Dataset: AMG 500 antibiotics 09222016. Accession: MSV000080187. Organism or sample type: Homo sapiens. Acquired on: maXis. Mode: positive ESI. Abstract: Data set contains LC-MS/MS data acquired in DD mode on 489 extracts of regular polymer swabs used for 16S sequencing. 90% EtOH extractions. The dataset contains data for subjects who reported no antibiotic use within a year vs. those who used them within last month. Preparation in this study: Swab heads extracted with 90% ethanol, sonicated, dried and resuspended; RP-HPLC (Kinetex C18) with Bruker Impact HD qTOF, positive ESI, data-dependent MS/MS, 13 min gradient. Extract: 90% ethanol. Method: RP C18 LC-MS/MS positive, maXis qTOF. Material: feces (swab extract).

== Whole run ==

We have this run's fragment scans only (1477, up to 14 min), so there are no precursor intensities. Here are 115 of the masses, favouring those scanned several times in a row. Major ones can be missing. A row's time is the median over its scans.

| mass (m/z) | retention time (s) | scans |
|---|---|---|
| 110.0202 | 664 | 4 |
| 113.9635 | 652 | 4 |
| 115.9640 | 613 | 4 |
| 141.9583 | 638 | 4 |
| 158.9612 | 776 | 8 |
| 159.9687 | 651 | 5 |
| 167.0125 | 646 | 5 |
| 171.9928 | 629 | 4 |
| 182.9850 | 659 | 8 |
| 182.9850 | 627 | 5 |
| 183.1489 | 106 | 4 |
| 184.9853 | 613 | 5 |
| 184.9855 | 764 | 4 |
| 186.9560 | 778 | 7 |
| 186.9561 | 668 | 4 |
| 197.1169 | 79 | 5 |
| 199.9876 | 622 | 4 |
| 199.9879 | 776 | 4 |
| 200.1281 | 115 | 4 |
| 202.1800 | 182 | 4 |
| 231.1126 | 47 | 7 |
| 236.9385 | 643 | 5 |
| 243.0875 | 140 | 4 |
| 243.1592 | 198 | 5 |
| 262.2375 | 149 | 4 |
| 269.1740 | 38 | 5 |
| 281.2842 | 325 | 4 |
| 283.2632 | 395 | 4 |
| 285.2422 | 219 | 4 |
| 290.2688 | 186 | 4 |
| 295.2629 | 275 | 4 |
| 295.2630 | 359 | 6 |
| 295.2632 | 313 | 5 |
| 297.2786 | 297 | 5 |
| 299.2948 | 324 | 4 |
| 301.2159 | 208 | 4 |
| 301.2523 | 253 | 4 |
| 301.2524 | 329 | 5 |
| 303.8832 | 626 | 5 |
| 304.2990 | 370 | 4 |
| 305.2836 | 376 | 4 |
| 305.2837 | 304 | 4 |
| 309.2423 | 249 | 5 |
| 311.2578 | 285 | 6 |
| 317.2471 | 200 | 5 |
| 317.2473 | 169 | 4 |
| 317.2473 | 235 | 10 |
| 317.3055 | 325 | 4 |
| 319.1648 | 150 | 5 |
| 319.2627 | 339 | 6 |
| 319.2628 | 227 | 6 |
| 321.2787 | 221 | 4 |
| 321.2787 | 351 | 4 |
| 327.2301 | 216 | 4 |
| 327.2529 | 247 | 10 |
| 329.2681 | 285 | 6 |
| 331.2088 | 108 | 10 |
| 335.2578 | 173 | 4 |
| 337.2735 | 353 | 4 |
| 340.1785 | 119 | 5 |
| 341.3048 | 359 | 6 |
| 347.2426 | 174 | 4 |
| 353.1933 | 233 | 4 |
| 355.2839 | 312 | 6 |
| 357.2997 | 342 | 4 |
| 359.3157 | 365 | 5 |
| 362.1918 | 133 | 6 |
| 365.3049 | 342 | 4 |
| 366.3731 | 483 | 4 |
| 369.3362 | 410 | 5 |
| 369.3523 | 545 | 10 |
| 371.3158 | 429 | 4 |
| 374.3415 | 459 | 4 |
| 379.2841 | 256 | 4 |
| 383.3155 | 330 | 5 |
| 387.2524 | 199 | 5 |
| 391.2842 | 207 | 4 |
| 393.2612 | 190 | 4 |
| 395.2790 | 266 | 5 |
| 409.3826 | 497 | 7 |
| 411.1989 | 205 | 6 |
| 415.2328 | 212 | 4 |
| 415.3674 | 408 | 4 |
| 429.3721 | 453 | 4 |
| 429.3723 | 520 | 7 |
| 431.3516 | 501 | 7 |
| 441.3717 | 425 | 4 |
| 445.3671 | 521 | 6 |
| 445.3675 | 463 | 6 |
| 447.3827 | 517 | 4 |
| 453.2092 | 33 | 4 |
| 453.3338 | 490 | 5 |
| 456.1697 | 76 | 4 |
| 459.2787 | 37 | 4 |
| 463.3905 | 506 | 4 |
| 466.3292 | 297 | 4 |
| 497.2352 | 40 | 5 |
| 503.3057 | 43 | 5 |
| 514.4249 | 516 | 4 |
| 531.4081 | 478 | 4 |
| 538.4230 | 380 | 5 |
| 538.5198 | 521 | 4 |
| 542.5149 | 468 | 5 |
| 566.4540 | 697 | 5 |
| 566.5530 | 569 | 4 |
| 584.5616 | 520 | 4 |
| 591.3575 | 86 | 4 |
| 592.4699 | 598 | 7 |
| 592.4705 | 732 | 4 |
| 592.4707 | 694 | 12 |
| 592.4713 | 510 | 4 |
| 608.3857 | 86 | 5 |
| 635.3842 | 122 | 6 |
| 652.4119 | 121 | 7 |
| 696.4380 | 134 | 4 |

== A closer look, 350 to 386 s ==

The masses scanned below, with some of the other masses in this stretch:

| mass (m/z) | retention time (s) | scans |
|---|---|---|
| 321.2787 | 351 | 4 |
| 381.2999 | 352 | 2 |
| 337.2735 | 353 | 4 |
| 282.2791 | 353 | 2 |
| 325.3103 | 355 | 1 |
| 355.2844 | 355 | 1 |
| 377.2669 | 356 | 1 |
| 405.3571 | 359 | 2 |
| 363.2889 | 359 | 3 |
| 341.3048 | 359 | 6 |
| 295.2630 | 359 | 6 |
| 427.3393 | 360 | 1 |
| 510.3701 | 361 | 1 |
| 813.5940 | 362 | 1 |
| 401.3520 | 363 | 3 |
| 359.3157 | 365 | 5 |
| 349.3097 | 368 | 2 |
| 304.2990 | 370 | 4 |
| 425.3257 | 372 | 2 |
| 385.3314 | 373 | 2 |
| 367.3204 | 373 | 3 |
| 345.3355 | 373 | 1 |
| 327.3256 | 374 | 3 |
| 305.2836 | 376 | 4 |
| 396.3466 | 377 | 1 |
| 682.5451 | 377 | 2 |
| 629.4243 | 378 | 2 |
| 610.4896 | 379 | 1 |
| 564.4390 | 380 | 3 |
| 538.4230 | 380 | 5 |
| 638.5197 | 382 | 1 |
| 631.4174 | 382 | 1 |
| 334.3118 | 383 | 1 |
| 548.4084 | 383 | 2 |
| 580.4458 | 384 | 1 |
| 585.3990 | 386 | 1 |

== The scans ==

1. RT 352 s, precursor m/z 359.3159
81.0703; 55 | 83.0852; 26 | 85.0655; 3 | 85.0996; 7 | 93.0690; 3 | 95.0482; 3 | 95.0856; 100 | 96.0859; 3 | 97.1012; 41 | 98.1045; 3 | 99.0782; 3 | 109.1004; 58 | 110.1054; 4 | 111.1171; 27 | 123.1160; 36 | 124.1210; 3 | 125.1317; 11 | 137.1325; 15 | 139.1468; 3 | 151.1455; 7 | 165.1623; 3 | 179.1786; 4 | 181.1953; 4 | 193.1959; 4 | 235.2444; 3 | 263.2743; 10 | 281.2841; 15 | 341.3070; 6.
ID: Ion C21H43O4+, likely [M+H]+ of C21H42O4; structure open. Likely class: Fatty Acyls.
Peak formulas, by exact mass: m/z 281.2841 C19H37O+ (C2H6O3 lost); m/z 137.1325 C10H17+; m/z 125.1317 C9H17+; m/z 123.1160 C9H15+; m/z 111.1171 C8H15+; m/z 109.1004 C8H13+; m/z 97.1012 C7H13+; m/z 95.0856 C7H11+; m/z 83.0852 C6H11+; m/z 81.0703 C6H9+
Possible structures for C21H42O4 [M+H]+ (probability): CCCCCCCCCCCCCCCC(O)CC(O)COC(C)=O (in silico) 15%; something else 85%

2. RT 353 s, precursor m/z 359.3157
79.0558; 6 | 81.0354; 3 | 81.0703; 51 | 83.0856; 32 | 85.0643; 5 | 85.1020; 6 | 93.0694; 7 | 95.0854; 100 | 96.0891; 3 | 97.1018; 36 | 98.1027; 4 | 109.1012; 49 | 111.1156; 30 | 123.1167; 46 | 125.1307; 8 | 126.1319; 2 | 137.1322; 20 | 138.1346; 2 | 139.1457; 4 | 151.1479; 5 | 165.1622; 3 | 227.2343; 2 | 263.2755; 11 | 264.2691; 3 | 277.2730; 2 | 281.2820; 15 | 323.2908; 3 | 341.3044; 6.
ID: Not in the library, but it fragments like 2,4-dihydroxyheptadecyl acetate (CCCCCCCCCCCCCC(O)CC(O)COC(C)=O) offset by +28.0313 = +C2H4. That gives C21H42O4 ([M+H]+). Reads as C2H4 more (chain two carbons longer, or two methyls). The link is tentative.
Peak formulas, by exact mass: m/z 341.3044 C21H41O3+ (H2O lost); m/z 281.2820 C19H37O+ (C2H6O3 lost); m/z 151.1479 C11H19+; m/z 137.1322 C10H17+; m/z 123.1167 C9H15+; m/z 109.1012 C8H13+; m/z 97.1018 C7H13+; m/z 95.0854 C7H11+; m/z 93.0694 C7H9+; m/z 85.0643 C5H9O+; m/z 83.0856 C6H11+; m/z 81.0703 C6H9+

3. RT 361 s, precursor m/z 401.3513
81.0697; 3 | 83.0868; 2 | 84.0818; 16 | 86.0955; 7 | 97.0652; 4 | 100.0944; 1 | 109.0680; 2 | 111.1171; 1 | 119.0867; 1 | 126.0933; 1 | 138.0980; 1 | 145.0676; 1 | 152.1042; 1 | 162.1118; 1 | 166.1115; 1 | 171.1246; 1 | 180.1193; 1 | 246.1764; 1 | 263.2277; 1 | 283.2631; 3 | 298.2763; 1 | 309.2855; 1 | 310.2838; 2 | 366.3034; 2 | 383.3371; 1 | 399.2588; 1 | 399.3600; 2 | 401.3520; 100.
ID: Tentative composition C26H45N2O+. A better scan would help confirm this.

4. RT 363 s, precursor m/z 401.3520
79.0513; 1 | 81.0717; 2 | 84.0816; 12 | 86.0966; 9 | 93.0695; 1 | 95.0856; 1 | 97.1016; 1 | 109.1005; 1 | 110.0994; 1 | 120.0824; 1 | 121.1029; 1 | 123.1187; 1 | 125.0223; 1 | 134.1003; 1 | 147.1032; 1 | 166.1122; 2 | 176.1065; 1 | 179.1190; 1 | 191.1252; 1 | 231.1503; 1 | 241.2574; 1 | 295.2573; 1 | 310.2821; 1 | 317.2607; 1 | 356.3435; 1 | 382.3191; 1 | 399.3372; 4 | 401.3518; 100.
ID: Tentative composition C26H45N2O+. A better scan would help confirm this.
Peak formulas, by exact mass: m/z 401.3518 precursor; m/z 176.1065 C11H14NO+; m/z 109.1005 C8H13+; m/z 97.1016 C7H13+; m/z 95.0856 C7H11+; m/z 93.0695 C7H9+; m/z 86.0966 C5H12N+; m/z 84.0816 C5H10N+
Possible structures (probability): Stellettamide A, CC(C)=CCCC(C)=CCCC(C)C=CC(=O)NCC1CC[N+]2(C)CCCCC12 as [M]+ 25%; CC1=C(CCC(C)N(C)Cc2ccc(OC(C)CN(C)C)cc2)C(C)(C)CCC1 as [M+H]+ 12%; sarcocine, CC(=O)N(C)C(C)C1CCC2C3CC=C4CC(N(C)C)CCC4(C)C3CCC21C as [M+H]+ 3%; something else 60%

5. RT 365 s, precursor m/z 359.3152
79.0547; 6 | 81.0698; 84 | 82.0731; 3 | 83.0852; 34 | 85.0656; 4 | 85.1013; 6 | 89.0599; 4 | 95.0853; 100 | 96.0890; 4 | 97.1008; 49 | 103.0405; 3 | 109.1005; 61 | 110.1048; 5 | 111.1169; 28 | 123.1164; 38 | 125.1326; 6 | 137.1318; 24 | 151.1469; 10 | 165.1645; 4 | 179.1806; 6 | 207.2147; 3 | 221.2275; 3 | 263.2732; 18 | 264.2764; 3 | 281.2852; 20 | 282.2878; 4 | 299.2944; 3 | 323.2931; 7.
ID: Ion C21H43O4+, likely [M+H]+ of C21H42O4; structure open. Likely class: Fatty Acyls.
Peak formulas, by exact mass: m/z 323.2931 C21H39O2+ (2 H2O lost); m/z 263.2732 C19H35+; m/z 151.1469 C11H19+; m/z 137.1318 C10H17+; m/z 125.1326 C9H17+; m/z 123.1164 C9H15+; m/z 111.1169 C8H15+; m/z 109.1005 C8H13+; m/z 97.1008 C7H13+; m/z 95.0853 C7H11+; m/z 85.1013 C6H13+; m/z 83.0852 C6H11+; m/z 81.0698 C6H9+; m/z 79.0547 C6H7+
Possible structures for C21H42O4 [M+H]+ (probability): CCCCCCCCCCCCCCCC(O)CC(O)COC(C)=O (in silico) 15%; something else 85%

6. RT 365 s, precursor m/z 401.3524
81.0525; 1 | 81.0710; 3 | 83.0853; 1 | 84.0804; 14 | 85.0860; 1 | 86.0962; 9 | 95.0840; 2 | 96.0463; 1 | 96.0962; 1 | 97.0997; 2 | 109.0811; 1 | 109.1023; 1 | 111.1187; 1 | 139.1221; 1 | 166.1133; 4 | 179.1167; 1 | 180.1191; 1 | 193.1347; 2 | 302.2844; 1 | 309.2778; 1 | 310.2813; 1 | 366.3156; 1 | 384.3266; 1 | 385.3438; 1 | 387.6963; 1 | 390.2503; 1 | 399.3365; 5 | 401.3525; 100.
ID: Tentative composition C26H45N2O+.
Peak formulas, by exact mass: m/z 401.3525 precursor; m/z 384.3266 C26H42NO+ (NH3 lost); m/z 366.3156 C26H40N+ (H2O + NH3 lost); m/z 302.2844 C21H36N+ (C5H9NO lost); m/z 179.1167 C10H15N2O+; m/z 139.1221 C8H15N2+; m/z 86.0962 C5H12N+; m/z 84.0804 C5H10N+; m/z 83.0853 C6H11+

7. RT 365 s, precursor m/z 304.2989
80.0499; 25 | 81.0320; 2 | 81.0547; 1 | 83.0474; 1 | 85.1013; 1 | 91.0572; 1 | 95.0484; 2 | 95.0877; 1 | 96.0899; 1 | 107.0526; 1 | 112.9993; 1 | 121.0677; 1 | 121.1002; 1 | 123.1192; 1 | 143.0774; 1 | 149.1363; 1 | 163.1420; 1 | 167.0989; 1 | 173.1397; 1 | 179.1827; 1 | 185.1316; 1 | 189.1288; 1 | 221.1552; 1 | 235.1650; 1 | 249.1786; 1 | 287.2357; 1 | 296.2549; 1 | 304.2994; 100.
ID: Tentative composition C21H38N+. Likely class: Pyridines and derivatives.
Peak formulas, by exact mass: m/z 304.2994 precursor; m/z 121.1002 C9H13+ (C12H25N lost); m/z 80.0499 C5H6N+

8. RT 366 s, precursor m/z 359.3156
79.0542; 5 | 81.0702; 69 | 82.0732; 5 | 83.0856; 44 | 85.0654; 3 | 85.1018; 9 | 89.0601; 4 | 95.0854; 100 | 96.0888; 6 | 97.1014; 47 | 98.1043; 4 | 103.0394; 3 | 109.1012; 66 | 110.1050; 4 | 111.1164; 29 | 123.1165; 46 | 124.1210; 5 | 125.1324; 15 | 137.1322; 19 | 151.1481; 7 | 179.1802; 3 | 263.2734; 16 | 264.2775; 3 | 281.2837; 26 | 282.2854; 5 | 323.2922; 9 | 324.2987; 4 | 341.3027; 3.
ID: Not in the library, but it fragments like 2,4-dihydroxyheptadecyl acetate (CCCCCCCCCCCCCC(O)CC(O)COC(C)=O) offset by +28.0313 = +C2H4. Formula C21H42O4, [M+H]+. Probably C2H4 more (chain two carbons longer, or two methyls); the site is not known. The scaffold is a hypothesis.
Peak formulas, by exact mass: m/z 341.3027 C21H41O3+ (H2O lost); m/z 323.2922 C21H39O2+ (2 H2O lost); m/z 281.2837 C19H37O+ (C2H6O3 lost); m/z 263.2734 C19H35+; m/z 151.1481 C11H19+; m/z 137.1322 C10H17+; m/z 125.1324 C9H17+; m/z 123.1165 C9H15+; m/z 111.1164 C8H15+; m/z 109.1012 C8H13+; m/z 103.0394 C4H7O3+; m/z 97.1014 C7H13+; m/z 95.0854 C7H11+; m/z 85.0654 C5H9O+; m/z 83.0856 C6H11+; m/z 81.0702 C6H9+; m/z 79.0542 C6H7+

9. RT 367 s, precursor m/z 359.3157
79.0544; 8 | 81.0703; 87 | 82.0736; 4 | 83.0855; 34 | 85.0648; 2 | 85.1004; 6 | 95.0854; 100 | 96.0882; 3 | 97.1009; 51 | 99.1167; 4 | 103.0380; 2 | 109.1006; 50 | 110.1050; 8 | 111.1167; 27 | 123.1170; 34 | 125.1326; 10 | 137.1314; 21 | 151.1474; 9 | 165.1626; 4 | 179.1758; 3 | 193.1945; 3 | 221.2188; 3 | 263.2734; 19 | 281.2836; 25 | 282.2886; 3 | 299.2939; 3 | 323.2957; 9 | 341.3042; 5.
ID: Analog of 2,4-dihydroxyheptadecyl acetate (CCCCCCCCCCCCCC(O)CC(O)COC(C)=O); mass difference +28.0313, +C2H4. So [M+H]+ of C21H42O4. Reads as C2H4 more (chain two carbons longer, or two methyls). Treat the relationship as a lead only.
Peak formulas, by exact mass: m/z 341.3042 C21H41O3+ (H2O lost); m/z 281.2836 C19H37O+ (C2H6O3 lost); m/z 263.2734 C19H35+; m/z 193.1945 C14H25+; m/z 165.1626 C12H21+; m/z 151.1474 C11H19+; m/z 137.1314 C10H17+; m/z 125.1326 C9H17+; m/z 123.1170 C9H15+; m/z 111.1167 C8H15+; m/z 109.1006 C8H13+; m/z 103.0380 C4H7O3+; m/z 99.1167 C7H15+; m/z 97.1009 C7H13+; m/z 95.0854 C7H11+; m/z 85.0648 C5H9O+; m/z 83.0855 C6H11+; m/z 81.0703 C6H9+; m/z 79.0544 C6H7+

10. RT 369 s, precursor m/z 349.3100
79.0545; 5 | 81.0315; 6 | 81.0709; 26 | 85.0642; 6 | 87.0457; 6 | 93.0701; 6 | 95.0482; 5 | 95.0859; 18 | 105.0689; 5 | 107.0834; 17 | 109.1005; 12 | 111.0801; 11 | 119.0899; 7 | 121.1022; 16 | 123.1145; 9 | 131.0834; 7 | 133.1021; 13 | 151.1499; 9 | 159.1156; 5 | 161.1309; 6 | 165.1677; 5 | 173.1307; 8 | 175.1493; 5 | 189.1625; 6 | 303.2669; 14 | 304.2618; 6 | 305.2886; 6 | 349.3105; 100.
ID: Tentative composition C23H41O2+.

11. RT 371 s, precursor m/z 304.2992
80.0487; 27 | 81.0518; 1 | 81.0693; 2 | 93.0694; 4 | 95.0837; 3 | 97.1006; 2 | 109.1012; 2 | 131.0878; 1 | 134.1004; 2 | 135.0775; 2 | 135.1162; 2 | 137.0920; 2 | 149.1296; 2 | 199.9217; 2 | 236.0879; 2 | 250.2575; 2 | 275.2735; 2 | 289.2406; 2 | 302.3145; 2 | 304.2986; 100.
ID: Ion formula C21H38N+; adduct and structure open. Likely class: Pyridines and derivatives.
Peak formulas, by exact mass: m/z 304.2986 precursor; m/z 275.2735 C20H35+ (CH3N lost); m/z 135.1162 C10H15+ (C11H23N lost); m/z 109.1012 C8H13+ (C13H25N lost); m/z 97.1006 C7H13+; m/z 93.0694 C7H9+; m/z 81.0693 C6H9+; m/z 80.0487 C5H6N+

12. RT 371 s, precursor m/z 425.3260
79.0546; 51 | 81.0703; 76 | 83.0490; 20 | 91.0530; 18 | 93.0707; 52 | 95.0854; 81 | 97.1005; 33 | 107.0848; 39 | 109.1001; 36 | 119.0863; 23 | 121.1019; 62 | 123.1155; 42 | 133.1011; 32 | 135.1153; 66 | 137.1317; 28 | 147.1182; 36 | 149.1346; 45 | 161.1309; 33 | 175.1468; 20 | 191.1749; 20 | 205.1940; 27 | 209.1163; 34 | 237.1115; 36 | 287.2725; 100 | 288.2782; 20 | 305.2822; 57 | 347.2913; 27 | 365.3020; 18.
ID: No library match. Formula candidates: C25H45O5+ 0.62. The first would be C25H44O5 as [M+H]+. If C25H45O5+: fragments: 305.2822 C21H37O+, 287.2725 C21H35+, 209.1163 C12H17O3+, 205.1940 C15H25+, 137.1317 C10H17+, 133.1011 C10H13+, 121.1019 C9H13+, 119.0863 C9H11+, 109.1001 C8H13+, 107.0848 C8H11+, 97.1005 C7H13+, 95.0854 C7H11+, 93.0707 C7H9+, 83.0490 C5H7O+, 81.0703 C6H9+, 79.0546 C6H7+.

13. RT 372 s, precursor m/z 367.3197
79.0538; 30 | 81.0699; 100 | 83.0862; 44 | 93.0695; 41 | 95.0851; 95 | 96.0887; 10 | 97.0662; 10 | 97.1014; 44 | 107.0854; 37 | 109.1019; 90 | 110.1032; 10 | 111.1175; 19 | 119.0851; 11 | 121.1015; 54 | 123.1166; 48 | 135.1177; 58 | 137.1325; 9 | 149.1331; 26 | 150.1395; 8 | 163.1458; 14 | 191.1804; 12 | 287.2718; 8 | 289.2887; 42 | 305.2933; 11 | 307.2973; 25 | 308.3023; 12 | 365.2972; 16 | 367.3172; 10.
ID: Ion formula C23H43O3+; adduct and structure open.
Peak formulas, by exact mass: m/z 367.3172 precursor; m/z 307.2973 C21H39O+ (C2H4O2 lost); m/z 289.2887 C21H37+ (C2H6O3 lost); m/z 287.2718 C21H35+; m/z 149.1331 C11H17+; m/z 137.1325 C10H17+; m/z 123.1166 C9H15+; m/z 121.1015 C9H13+; m/z 119.0851 C9H11+; m/z 111.1175 C8H15+; m/z 109.1019 C8H13+; m/z 107.0854 C8H11+; m/z 97.1014 C7H13+; m/z 95.0851 C7H11+; m/z 93.0695 C7H9+; m/z 83.0862 C6H11+; m/z 81.0699 C6H9+; m/z 79.0538 C6H7+

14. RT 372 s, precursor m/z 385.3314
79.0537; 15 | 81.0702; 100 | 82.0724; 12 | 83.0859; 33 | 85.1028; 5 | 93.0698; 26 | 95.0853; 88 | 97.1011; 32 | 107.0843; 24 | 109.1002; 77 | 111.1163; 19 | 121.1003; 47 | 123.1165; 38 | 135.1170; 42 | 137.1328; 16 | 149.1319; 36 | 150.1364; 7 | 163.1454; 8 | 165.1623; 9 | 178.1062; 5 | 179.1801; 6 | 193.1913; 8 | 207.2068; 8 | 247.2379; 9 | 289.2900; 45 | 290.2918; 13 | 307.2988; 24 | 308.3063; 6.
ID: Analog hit: Avocadene 2-acetate | C=CCCCCCCCCCCCC(O)CC(CO)OC(C)=O | [M+H]+ | delta +56.0626 | +C4H8. Formula C23H44O4, [M+H]+. Most simply C4H8 more (longer chain), position undetermined. The formula is firmer than the structure.
Peak formulas, by exact mass: m/z 307.2988 C21H39O+ (C2H6O3 lost); m/z 289.2900 C21H37+; m/z 179.1801 C13H23+; m/z 149.1319 C11H17+; m/z 137.1328 C10H17+; m/z 135.1170 C10H15+; m/z 123.1165 C9H15+; m/z 121.1003 C9H13+; m/z 111.1163 C8H15+; m/z 109.1002 C8H13+; m/z 97.1011 C7H13+; m/z 95.0853 C7H11+; m/z 93.0698 C7H9+; m/z 83.0859 C6H11+; m/z 81.0702 C6H9+; m/z 79.0537 C6H7+

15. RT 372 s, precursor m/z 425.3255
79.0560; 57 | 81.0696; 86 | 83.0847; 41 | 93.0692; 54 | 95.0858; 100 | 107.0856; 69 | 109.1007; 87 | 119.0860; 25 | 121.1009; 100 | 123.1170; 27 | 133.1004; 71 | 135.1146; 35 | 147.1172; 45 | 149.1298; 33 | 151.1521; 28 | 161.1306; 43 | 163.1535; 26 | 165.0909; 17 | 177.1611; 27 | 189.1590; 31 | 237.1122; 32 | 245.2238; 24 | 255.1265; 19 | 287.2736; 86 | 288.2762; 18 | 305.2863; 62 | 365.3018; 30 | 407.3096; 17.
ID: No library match. No confident formula. By mass alone: 147.1172 C11H15+, 133.1004 C10H13+, 123.1170 C9H15+, 121.1009 C9H13+, 119.0860 C9H11+, 109.1007 C8H13+, 107.0856 C8H11+, 95.0858 C7H11+, 93.0692 C7H9+, 83.0847 C6H11+, 81.0696 C6H9+.

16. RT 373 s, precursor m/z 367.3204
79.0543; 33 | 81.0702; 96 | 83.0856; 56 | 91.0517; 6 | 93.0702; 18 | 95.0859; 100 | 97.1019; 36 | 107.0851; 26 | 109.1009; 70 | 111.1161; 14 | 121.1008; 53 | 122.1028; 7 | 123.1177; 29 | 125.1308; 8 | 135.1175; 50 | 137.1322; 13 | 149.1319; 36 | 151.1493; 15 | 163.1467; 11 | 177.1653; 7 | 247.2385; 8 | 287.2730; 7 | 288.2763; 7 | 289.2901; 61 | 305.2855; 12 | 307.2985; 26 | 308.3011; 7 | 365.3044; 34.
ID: Comes out with scan 14, and together they fit one molecule, C23H44O4, as [M+H]+ there and [M+H-H2O]+ here. The ion is then C23H43O3+.
Peak formulas, by exact mass: m/z 307.2985 C21H39O+ (C2H4O2 lost); m/z 287.2730 C21H35+; m/z 149.1319 C11H17+; m/z 137.1322 C10H17+; m/z 135.1175 C10H15+; m/z 121.1008 C9H13+; m/z 111.1161 C8H15+; m/z 109.1009 C8H13+; m/z 107.0851 C8H11+; m/z 97.1019 C7H13+; m/z 95.0859 C7H11+; m/z 93.0702 C7H9+; m/z 83.0856 C6H11+; m/z 81.0702 C6H9+; m/z 79.0543 C6H7+

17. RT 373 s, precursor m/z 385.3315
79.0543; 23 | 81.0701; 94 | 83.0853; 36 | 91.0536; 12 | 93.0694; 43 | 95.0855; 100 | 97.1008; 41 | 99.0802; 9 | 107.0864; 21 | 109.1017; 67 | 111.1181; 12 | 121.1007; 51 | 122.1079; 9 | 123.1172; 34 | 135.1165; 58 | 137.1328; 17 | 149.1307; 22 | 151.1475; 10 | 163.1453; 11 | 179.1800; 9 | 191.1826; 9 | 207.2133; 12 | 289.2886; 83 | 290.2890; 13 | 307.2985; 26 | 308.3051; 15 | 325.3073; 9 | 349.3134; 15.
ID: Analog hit: Avocadene 2-acetate | C=CCCCCCCCCCCCC(O)CC(CO)OC(C)=O | [M+H]+ | delta +56.0626 | +C4H8. So [M+H]+ of C23H44O4. Most simply C4H8 more (longer chain), position undetermined. The scaffold is a hypothesis.
Peak formulas, by exact mass: m/z 307.2985 C21H39O+ (C2H6O3 lost); m/z 289.2886 C21H37+; m/z 179.1800 C13H23+; m/z 151.1475 C11H19+; m/z 137.1328 C10H17+; m/z 135.1165 C10H15+; m/z 123.1172 C9H15+; m/z 121.1007 C9H13+; m/z 109.1017 C8H13+; m/z 97.1008 C7H13+; m/z 95.0855 C7H11+; m/z 93.0694 C7H9+; m/z 91.0536 C7H7+; m/z 83.0853 C6H11+; m/z 81.0701 C6H9+; m/z 79.0543 C6H7+

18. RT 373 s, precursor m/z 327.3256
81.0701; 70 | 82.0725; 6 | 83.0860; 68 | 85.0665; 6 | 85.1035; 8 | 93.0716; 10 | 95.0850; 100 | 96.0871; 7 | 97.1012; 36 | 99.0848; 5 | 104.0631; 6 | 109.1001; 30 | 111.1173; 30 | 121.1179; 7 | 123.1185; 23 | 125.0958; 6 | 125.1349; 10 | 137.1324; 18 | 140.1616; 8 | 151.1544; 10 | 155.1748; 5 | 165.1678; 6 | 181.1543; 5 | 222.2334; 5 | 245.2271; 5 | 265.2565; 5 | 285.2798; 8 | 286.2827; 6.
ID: Ion C21H43O2+, likely [M+H]+ of C21H42O2; structure open.
Peak formulas, by exact mass: m/z 285.2798 C18H37O2+ (C3H6 lost); m/z 137.1324 C10H17+; m/z 125.0958 C8H13O+; m/z 111.1173 C8H15+; m/z 109.1001 C8H13+; m/z 97.1012 C7H13+; m/z 95.0850 C7H11+; m/z 83.0860 C6H11+; m/z 81.0701 C6H9+
Possible structures for C21H42O2 [M+H]+ (probability): henicos-12-ene-1,2-diol, CCCCCCCCC=CCCCCCCCCCC(O)CO 7%; 10-hydroxyhenicosan-2-one, CCCCCCCCCCCC(O)CCCCCCCC(C)=O 3%; something else 90%

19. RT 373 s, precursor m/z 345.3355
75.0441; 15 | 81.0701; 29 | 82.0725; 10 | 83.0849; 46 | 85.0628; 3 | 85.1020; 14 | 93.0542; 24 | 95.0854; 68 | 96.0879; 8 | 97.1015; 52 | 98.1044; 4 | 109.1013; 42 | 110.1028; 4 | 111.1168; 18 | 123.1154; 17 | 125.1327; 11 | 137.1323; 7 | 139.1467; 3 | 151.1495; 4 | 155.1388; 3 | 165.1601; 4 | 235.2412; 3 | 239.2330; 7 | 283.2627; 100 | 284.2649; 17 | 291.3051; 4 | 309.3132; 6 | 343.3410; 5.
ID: Tentative composition C21H45O3+.
Peak formulas, by exact mass: m/z 309.3132 C21H41O+ (2 H2O lost); m/z 291.3051 C21H39+ (3 H2O lost); m/z 283.2627 C18H35O2+; m/z 137.1323 C10H17+; m/z 125.1327 C9H17+; m/z 111.1168 C8H15+; m/z 109.1013 C8H13+; m/z 97.1015 C7H13+; m/z 95.0854 C7H11+; m/z 93.0542 C3H9O3+; m/z 85.1020 C6H13+; m/z 83.0849 C6H11+; m/z 81.0701 C6H9+; m/z 75.0441 C3H7O2+

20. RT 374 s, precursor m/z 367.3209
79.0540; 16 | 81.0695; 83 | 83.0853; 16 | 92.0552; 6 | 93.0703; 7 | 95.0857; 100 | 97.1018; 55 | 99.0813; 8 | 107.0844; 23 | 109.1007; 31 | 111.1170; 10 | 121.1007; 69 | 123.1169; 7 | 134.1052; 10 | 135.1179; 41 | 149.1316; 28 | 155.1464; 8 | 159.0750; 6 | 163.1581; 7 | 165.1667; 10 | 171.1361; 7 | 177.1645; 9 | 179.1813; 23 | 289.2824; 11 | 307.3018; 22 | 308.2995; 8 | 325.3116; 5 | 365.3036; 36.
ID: Appears at about the same time as scan 14, and the two masses fit one molecule, C23H44O4, as [M+H]+ there and [M+H-H2O]+ here. The ion is then C23H43O3+.
Peak formulas, by exact mass: m/z 149.1316 C11H17+; m/z 123.1169 C9H15+; m/z 121.1007 C9H13+; m/z 111.1170 C8H15+; m/z 109.1007 C8H13+; m/z 107.0844 C8H11+; m/z 99.0813 C6H11O+; m/z 97.1018 C7H13+; m/z 95.0857 C7H11+; m/z 93.0703 C7H9+; m/z 83.0853 C6H11+; m/z 81.0695 C6H9+; m/z 79.0540 C6H7+

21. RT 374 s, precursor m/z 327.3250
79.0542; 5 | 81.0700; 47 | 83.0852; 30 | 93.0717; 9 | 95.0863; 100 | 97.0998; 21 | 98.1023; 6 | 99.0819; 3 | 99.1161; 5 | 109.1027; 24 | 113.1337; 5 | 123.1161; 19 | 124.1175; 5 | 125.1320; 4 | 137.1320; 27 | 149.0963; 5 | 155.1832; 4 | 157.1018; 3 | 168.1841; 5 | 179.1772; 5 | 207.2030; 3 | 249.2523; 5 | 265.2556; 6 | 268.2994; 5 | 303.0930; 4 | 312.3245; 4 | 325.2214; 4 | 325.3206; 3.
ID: Tentative composition C21H43O2+. This ion alone may not settle the call.
Peak formulas, by exact mass: m/z 137.1320 C10H17+; m/z 123.1161 C9H15+; m/z 99.1161 C7H15+; m/z 95.0863 C7H11+; m/z 83.0852 C6H11+; m/z 81.0700 C6H9+; m/z 79.0542 C6H7+

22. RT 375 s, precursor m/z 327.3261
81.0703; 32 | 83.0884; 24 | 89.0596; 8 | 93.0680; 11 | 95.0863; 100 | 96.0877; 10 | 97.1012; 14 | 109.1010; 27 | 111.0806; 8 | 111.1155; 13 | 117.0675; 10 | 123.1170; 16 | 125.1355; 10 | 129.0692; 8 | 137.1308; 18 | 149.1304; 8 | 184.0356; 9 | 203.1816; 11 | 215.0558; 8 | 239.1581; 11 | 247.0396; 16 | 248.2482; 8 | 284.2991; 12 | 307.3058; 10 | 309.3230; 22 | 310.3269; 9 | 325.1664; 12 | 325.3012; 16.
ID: Tentative composition C21H43O2+.
Peak formulas, by exact mass: m/z 123.1170 C9H15+; m/z 111.0806 C7H11O+; m/z 109.1010 C8H13+; m/z 97.1012 C7H13+; m/z 95.0863 C7H11+; m/z 81.0703 C6H9+

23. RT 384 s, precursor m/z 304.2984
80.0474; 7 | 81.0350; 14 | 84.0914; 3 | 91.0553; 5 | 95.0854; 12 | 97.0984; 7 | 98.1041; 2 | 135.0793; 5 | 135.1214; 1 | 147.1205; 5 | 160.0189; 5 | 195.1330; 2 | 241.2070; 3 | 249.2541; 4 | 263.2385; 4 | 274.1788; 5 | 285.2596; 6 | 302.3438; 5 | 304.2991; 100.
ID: Ion formula C21H38N+; adduct and structure open. A better scan would help confirm this.

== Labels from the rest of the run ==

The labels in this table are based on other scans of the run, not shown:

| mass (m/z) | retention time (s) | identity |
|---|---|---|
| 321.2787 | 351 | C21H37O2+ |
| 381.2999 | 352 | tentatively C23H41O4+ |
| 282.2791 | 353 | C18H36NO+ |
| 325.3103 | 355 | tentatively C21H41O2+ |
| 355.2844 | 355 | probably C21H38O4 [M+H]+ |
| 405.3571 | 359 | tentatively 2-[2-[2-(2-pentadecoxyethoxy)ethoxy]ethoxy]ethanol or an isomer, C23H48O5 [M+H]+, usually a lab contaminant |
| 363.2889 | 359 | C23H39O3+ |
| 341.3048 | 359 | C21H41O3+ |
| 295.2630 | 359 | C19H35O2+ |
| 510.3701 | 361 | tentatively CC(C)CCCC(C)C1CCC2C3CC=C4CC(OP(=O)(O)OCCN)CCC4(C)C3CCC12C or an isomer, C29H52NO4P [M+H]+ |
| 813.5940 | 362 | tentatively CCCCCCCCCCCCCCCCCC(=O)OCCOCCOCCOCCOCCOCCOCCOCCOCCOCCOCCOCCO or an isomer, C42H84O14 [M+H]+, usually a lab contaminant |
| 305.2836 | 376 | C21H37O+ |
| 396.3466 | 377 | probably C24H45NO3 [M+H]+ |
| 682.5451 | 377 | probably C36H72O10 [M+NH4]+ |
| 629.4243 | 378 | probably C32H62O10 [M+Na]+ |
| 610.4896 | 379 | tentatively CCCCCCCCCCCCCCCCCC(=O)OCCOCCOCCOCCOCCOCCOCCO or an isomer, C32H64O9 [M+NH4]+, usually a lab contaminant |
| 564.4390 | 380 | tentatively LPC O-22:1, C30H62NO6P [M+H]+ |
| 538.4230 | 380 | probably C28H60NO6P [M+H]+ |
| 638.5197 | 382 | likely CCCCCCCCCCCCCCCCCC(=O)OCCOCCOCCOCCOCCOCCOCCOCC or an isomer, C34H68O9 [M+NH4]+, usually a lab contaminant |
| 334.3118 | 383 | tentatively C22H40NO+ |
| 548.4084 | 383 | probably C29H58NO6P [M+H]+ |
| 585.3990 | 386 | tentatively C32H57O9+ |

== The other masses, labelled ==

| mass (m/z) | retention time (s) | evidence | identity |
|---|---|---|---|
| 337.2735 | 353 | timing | probably [M+H-H2O]+ of the molecule that gives 355.2844 (C21H38O4) |
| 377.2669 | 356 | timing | probably [M+Na]+ of the molecule that gives 355.2844 (C21H38O4) |
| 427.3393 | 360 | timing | probably [M+Na]+ of the molecule that gives 405.3571 (C23H48O5), usually a lab contaminant |
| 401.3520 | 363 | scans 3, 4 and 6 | tentatively C26H45N2O+ |
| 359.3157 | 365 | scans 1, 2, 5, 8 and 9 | probably C21H42O4 [M+H]+ |
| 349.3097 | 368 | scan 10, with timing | probably [M+H-2H2O]+ of the molecule that gives 385.3314 (C23H44O4) |
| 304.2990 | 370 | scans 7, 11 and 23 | tentatively C21H38N+ |
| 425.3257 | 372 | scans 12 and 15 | unassigned |
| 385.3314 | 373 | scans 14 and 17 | probably C23H44O4 [M+H]+ |
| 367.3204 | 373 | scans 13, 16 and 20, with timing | probably [M+H-H2O]+ of the molecule that gives 385.3314 (C23H44O4) |
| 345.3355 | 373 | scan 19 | tentatively C21H45O3+ |
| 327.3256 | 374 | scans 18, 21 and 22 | probably C21H42O2 [M+H]+ |
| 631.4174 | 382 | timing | probably [M+K]+ of the molecule that gives 610.4896 (tentatively CCCCCCCCCCCCCCCCCC(=O)OCCOCCOCCOCCOCCOCCOCCO or an isomer), usually a lab contaminant |
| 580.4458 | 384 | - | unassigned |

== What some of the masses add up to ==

- At 355 s, 3 masses probably come from one molecule, C21H38O4: 355.2844 [M+H]+, 377.2669 [M+Na]+ and 337.2735 [M+H-H2O]+.
- At 359 s, 2 masses probably come from one molecule, tentatively 2-[2-[2-(2-pentadecoxyethoxy)ethoxy]ethoxy]ethanol or an isomer (C23H48O5), usually a lab contaminant: 405.3571 [M+H]+ and 427.3393 [M+Na]+.
- At 373 s, 3 masses probably come from one molecule, C23H44O4: 385.3314 [M+H]+, 367.3204 [M+H-H2O]+ and 349.3097 [M+H-2H2O]+.
- At 379 s, 2 masses probably come from one molecule, tentatively CCCCCCCCCCCCCCCCCC(=O)OCCOCCOCCOCCOCCOCCOCCO or an isomer (C32H64O9), usually a lab contaminant: 610.4896 [M+NH4]+ and 631.4174 [M+K]+.